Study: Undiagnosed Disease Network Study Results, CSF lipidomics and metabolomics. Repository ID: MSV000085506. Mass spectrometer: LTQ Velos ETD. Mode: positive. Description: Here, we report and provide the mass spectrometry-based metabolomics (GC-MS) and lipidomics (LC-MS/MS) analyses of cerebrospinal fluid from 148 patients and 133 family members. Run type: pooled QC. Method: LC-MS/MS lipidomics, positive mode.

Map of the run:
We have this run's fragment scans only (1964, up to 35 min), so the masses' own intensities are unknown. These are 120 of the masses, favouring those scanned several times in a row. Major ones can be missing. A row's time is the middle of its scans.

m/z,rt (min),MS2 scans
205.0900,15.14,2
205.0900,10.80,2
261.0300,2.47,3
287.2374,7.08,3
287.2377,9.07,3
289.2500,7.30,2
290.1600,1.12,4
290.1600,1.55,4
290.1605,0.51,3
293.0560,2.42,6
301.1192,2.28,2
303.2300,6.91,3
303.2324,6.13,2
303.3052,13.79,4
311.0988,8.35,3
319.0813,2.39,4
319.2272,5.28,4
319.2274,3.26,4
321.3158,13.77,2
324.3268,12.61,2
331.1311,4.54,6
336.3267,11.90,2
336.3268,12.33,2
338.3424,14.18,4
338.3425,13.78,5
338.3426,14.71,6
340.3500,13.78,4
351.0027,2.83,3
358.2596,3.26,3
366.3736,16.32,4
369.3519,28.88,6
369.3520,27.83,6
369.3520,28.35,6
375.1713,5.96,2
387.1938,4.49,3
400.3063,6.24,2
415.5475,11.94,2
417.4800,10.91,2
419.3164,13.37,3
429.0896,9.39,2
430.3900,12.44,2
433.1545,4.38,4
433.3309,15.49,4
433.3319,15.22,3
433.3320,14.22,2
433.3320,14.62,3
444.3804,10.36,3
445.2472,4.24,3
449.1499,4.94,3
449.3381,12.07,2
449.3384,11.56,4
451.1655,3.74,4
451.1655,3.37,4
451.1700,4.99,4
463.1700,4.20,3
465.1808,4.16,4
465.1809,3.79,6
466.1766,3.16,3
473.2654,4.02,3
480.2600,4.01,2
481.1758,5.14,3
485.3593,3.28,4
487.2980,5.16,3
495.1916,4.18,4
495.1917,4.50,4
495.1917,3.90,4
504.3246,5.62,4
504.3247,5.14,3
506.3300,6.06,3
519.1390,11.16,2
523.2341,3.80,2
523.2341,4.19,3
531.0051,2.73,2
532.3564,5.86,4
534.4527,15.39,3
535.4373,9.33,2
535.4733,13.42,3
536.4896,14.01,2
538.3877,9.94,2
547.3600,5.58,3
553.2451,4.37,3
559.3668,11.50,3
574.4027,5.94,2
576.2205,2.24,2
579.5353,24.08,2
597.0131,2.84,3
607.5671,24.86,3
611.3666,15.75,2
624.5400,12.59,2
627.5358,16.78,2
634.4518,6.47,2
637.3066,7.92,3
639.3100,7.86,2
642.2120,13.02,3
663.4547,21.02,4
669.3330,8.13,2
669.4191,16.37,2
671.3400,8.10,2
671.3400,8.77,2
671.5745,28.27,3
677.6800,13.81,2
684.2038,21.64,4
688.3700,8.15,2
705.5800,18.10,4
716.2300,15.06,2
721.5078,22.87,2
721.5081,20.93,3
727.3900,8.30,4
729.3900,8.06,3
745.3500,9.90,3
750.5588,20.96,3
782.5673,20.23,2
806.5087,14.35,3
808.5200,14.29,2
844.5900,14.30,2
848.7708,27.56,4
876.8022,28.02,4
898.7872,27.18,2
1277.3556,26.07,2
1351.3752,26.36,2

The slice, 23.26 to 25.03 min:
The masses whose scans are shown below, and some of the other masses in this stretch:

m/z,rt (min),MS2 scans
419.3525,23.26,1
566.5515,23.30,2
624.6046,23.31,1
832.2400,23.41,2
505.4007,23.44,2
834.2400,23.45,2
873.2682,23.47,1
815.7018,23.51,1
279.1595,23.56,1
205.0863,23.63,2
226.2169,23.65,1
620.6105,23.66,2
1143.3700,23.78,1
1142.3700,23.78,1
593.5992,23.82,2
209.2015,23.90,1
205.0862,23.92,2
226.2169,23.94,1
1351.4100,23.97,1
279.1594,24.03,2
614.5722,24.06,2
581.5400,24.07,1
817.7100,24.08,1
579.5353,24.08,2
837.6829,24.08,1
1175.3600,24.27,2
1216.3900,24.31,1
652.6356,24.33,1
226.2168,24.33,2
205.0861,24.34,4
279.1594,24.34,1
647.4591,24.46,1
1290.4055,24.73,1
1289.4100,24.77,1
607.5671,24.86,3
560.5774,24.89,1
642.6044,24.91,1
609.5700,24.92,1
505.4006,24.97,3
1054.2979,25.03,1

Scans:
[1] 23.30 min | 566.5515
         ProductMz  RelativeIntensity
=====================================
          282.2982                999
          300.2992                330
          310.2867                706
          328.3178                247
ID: Ion formula probably C36H72NO3+. Much of the strong signal is not assigned to this ion.

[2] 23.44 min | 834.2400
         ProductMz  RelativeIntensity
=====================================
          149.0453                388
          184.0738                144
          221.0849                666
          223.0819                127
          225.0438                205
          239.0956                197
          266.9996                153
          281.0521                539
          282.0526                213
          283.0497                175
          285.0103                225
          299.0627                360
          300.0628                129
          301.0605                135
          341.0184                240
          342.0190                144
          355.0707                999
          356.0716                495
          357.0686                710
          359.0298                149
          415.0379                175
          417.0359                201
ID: By mass alone: 149.0453 C5H9O5+.

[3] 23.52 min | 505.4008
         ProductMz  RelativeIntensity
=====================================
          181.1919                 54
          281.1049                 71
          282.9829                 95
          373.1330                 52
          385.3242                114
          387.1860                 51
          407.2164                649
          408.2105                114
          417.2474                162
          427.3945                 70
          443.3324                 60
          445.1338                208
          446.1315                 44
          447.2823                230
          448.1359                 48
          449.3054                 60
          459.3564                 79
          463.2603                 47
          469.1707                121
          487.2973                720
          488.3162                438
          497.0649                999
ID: Ion formula probably C30H53N2O4+. This scan alone may not settle the call. Much of the strong signal is not assigned to this ion.

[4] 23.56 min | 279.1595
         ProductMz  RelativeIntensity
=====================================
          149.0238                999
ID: C16H23O4+; most likely C16H22O4 as [M+H]+. No structure assigned. Confidence 0.78. Likely class: Benzene and substituted derivatives.
Chance of each structure for C16H22O4 [M+H]+:
- Dibutyl phthalate, CCCCOC(=O)c1ccccc1C(=O)OCCCC, p=0.30
- Diisobutyl phthalate, CC(C)COC(=O)c1ccccc1C(=O)OCC(C)C, p=0.08
- Octyl hydrogen phthalate, CCCCCCCCOC(=O)c1ccccc1C(=O)O, p=0.06
- MEHP, CCCCC(CC)COC(=O)c1ccccc1C(=O)O, p=0.05
- other, p=0.51
Peak formulas, by exact mass:
- m/z 149.0238 C8H5O3+ (C8H18O lost)

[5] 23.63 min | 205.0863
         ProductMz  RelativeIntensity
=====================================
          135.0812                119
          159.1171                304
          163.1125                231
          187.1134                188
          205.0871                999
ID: Ion formula C12H13O3+; adduct and structure open. This scan alone may not settle the call.

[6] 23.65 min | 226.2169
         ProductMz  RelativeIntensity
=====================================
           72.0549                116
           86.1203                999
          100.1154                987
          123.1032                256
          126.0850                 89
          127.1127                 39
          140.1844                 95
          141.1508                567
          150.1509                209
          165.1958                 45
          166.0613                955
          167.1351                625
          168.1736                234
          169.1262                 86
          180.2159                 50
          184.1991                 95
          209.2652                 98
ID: Ion formula probably C14H28NO+. This scan alone may not settle the call.

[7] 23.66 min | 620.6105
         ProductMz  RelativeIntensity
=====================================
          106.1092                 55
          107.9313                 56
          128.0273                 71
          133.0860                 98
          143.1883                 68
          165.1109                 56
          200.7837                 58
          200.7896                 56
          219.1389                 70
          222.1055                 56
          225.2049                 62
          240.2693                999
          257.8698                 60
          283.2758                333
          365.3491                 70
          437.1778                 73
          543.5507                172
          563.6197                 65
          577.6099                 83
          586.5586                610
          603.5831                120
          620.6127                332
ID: Formula candidates: C39H78N3O2+, score 0.77. Assuming C39H78N3O2+: fragments: 603.5831 C39H75N2O2+, 543.5507 C38H71O+, 283.2758 C17H35N2O+, 240.2693 C16H34N+, 219.1389 C14H19O2+.

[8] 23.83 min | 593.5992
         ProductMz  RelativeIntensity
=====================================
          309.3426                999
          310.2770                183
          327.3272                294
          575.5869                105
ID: Ion formula probably C38H77N2O2+. This scan alone may not settle the call. Much of the strong signal is not assigned to this ion.

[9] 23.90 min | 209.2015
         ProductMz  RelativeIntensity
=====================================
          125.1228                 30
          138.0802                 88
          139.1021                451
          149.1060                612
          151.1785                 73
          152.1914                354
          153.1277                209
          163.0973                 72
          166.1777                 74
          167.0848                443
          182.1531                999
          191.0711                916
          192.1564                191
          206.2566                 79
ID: No confident match or formula.

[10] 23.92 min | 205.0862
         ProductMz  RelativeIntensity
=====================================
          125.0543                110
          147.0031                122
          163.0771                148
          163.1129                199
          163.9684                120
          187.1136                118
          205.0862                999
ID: Ion formula C12H13O3+; adduct and structure open. This scan alone may not settle the call.

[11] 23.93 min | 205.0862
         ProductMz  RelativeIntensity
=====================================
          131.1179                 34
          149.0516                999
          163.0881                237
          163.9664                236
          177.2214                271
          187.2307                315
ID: Ion formula probably C12H13O3+. This scan alone may not settle the call. Much of the strong signal is not assigned to this ion.

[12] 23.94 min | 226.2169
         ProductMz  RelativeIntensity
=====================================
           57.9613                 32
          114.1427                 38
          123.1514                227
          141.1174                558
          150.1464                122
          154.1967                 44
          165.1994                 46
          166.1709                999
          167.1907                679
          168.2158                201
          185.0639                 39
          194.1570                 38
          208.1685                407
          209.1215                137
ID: Ion formula probably C14H28NO+. This scan alone may not settle the call.

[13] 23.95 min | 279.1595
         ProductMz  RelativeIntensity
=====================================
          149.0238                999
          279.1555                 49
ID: C16H23O4+; most likely C16H22O4 as [M+H]+. No structure assigned. Confidence 0.89. Likely class: Benzene and substituted derivatives. This scan alone may not settle the call.
Chance of each structure for C16H22O4 [M+H]+:
- Dibutyl phthalate, CCCCOC(=O)c1ccccc1C(=O)OCCCC, p=0.19
- Diisobutyl phthalate, CC(C)COC(=O)c1ccccc1C(=O)OCC(C)C, p=0.06
- Octyl hydrogen phthalate, CCCCCCCCOC(=O)c1ccccc1C(=O)O, p=0.05
- other, p=0.70
Peak formulas, by exact mass:
- m/z 149.0238 C8H5O3+ (C8H18O lost)

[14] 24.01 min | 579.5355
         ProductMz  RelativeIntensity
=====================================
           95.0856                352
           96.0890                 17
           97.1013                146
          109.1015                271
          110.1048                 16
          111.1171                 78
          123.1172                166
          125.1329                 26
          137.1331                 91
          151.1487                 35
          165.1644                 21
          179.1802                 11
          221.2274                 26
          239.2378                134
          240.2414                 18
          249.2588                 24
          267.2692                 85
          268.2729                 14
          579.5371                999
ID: Ion formula C37H71O4+; adduct and structure open. Confidence 1.00. Likely class: Glycerolipids.
Peak formulas, by exact mass:
- m/z 579.5371 precursor
- m/z 267.2692 C18H35O+
- m/z 249.2588 C18H33+
- m/z 239.2378 C16H31O+
- m/z 221.2274 C16H29+
- m/z 165.1644 C12H21+
- m/z 151.1487 C11H19+
- m/z 137.1331 C10H17+
- m/z 125.1329 C9H17+
- m/z 123.1172 C9H15+
- m/z 111.1171 C8H15+
- m/z 109.1015 C8H13+
- m/z 97.1013 C7H13+
- m/z 95.0856 C7H11+

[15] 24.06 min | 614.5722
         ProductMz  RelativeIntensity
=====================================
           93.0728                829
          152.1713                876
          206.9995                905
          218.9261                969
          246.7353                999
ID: Ion formula probably C37H76NO5+. This scan alone may not settle the call.

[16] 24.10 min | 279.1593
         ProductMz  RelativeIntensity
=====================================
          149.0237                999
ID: C16H23O4+; most likely C16H22O4 as [M+H]+. No structure assigned. Confidence 0.78. Likely class: Benzene and substituted derivatives.
Chance of each structure for C16H22O4 [M+H]+:
- Dibutyl phthalate, CCCCOC(=O)c1ccccc1C(=O)OCCCC, p=0.30
- Diisobutyl phthalate, CC(C)COC(=O)c1ccccc1C(=O)OCC(C)C, p=0.07
- Octyl hydrogen phthalate, CCCCCCCCOC(=O)c1ccccc1C(=O)O, p=0.06
- other, p=0.57
Peak formulas, by exact mass:
- m/z 149.0237 C8H5O3+ (C8H18O lost)

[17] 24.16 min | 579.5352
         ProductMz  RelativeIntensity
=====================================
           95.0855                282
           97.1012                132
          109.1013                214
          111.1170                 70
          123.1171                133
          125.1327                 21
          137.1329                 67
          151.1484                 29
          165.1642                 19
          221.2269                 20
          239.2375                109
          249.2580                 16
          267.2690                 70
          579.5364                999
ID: Ion formula C37H71O4+; adduct and structure open. Confidence 1.00. Likely class: Glycerolipids.
Peak formulas, by exact mass:
- m/z 579.5364 precursor
- m/z 267.2690 C18H35O+
- m/z 249.2580 C18H33+
- m/z 239.2375 C16H31O+
- m/z 221.2269 C16H29+
- m/z 165.1642 C12H21+
- m/z 151.1484 C11H19+
- m/z 137.1329 C10H17+
- m/z 125.1327 C9H17+
- m/z 123.1171 C9H15+
- m/z 111.1170 C8H15+
- m/z 109.1013 C8H13+
- m/z 97.1012 C7H13+
- m/z 95.0855 C7H11+

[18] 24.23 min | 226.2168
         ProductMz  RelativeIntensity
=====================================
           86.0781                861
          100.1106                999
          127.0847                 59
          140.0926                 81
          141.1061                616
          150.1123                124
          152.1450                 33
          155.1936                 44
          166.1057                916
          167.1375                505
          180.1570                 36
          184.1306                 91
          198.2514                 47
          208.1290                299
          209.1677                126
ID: Ion formula probably C14H28NO+. This scan alone may not settle the call. Much of the strong signal is not assigned to this ion.

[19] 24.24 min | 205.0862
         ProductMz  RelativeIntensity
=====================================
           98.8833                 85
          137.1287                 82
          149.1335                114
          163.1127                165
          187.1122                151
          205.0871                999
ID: Ion formula probably C12H13O3+.

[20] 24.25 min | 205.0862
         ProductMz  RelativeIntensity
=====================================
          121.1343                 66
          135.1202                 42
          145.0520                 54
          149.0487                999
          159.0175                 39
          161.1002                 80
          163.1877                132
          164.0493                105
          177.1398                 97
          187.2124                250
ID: Ion formula probably C12H13O3+. This scan alone may not settle the call. Much of the strong signal is not assigned to this ion.

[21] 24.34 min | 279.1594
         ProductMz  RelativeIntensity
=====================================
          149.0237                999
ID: C16H23O4+; most likely C16H22O4 as [M+H]+. No structure assigned. Confidence 0.96. Likely class: Benzene and substituted derivatives.
Chance of each structure for C16H22O4 [M+H]+:
- Dibutyl phthalate, CCCCOC(=O)c1ccccc1C(=O)OCCCC, p=0.35
- Octyl hydrogen phthalate, CCCCCCCCOC(=O)c1ccccc1C(=O)O, p=0.07
- Diisobutyl phthalate, CC(C)COC(=O)c1ccccc1C(=O)OCC(C)C, p=0.07
- other, p=0.51
Peak formulas, by exact mass:
- m/z 149.0237 C8H5O3+ (C8H18O lost)

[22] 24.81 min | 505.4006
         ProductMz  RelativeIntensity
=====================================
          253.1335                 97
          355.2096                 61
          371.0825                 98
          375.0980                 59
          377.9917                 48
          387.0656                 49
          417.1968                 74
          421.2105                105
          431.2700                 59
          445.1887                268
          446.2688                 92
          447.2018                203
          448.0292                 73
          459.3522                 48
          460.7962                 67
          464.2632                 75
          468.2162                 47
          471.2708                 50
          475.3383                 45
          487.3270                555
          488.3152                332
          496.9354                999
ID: Ion formula probably C30H53N2O4+. This scan alone may not settle the call.

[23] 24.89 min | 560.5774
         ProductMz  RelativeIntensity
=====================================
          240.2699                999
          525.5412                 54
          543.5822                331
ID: Ion formula C38H74NO+; adduct and structure open. Confidence 0.90.
Peak formulas, by exact mass:
- m/z 525.5412 C38H69+ (H2O + NH3 lost)
- m/z 240.2699 C16H34N+

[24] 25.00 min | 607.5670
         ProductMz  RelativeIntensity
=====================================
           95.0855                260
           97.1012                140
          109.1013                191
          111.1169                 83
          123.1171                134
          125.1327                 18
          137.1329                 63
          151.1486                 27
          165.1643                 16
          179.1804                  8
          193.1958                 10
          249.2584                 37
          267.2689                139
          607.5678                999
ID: Ion formula C39H75O4+; adduct and structure open. Confidence 1.00. Likely class: Glycerolipids.
Peak formulas, by exact mass:
- m/z 607.5678 precursor
- m/z 267.2689 C18H35O+
- m/z 249.2584 C18H33+
- m/z 165.1643 C12H21+
- m/z 151.1486 C11H19+
- m/z 137.1329 C10H17+
- m/z 125.1327 C9H17+
- m/z 123.1171 C9H15+
- m/z 111.1169 C8H15+
- m/z 109.1013 C8H13+
- m/z 97.1012 C7H13+
- m/z 95.0855 C7H11+

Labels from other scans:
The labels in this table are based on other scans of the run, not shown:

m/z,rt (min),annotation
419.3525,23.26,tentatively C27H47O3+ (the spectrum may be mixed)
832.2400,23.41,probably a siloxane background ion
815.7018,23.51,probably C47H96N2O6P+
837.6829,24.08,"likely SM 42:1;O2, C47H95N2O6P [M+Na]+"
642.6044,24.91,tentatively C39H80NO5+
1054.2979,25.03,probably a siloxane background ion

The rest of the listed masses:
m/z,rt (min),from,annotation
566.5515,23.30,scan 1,tentatively C36H72NO3+ (the spectrum may be mixed)
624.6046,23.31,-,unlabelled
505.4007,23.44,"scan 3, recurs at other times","tentatively C30H53N2O4+ (the spectrum may be mixed) (perhaps background, or a peak's tail)"
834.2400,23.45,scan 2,unlabelled
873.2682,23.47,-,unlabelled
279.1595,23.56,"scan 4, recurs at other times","probably C16H22O4 [M+H]+ (perhaps background, or a peak's tail)"
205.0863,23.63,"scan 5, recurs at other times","probably C12H13O3+ (perhaps background, or a peak's tail)"
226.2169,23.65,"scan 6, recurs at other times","tentatively C14H28NO+ (perhaps background, or a peak's tail)"
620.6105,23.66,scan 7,unlabelled
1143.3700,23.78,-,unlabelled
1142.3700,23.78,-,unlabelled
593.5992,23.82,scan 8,tentatively C38H77N2O2+ (the spectrum may be mixed)
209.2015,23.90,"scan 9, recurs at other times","unlabelled (perhaps background, or a peak's tail)"
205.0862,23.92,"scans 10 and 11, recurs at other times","probably C12H13O3+ (perhaps background, or a peak's tail)"
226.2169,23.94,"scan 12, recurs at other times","tentatively C14H28NO+ (perhaps background, or a peak's tail)"
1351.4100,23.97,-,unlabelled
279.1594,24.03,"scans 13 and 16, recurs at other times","probably C16H22O4 [M+H]+ (perhaps background, or a peak's tail)"
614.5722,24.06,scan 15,tentatively C37H76NO5+
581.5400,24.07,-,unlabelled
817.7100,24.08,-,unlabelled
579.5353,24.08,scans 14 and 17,C37H71O4+
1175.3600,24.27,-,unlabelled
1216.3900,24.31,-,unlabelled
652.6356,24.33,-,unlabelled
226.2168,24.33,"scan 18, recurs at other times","tentatively C14H28NO+ (the spectrum may be mixed) (perhaps background, or a peak's tail)"
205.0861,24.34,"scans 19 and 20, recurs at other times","tentatively C12H13O3+ (perhaps background, or a peak's tail)"
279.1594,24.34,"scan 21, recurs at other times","probably C16H22O4 [M+H]+ (perhaps background, or a peak's tail)"
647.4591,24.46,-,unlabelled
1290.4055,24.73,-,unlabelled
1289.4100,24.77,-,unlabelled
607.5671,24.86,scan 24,C39H75O4+
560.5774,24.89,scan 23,C38H74NO+
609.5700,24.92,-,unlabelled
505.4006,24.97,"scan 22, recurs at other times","tentatively C30H53N2O4+ (perhaps background, or a peak's tail)"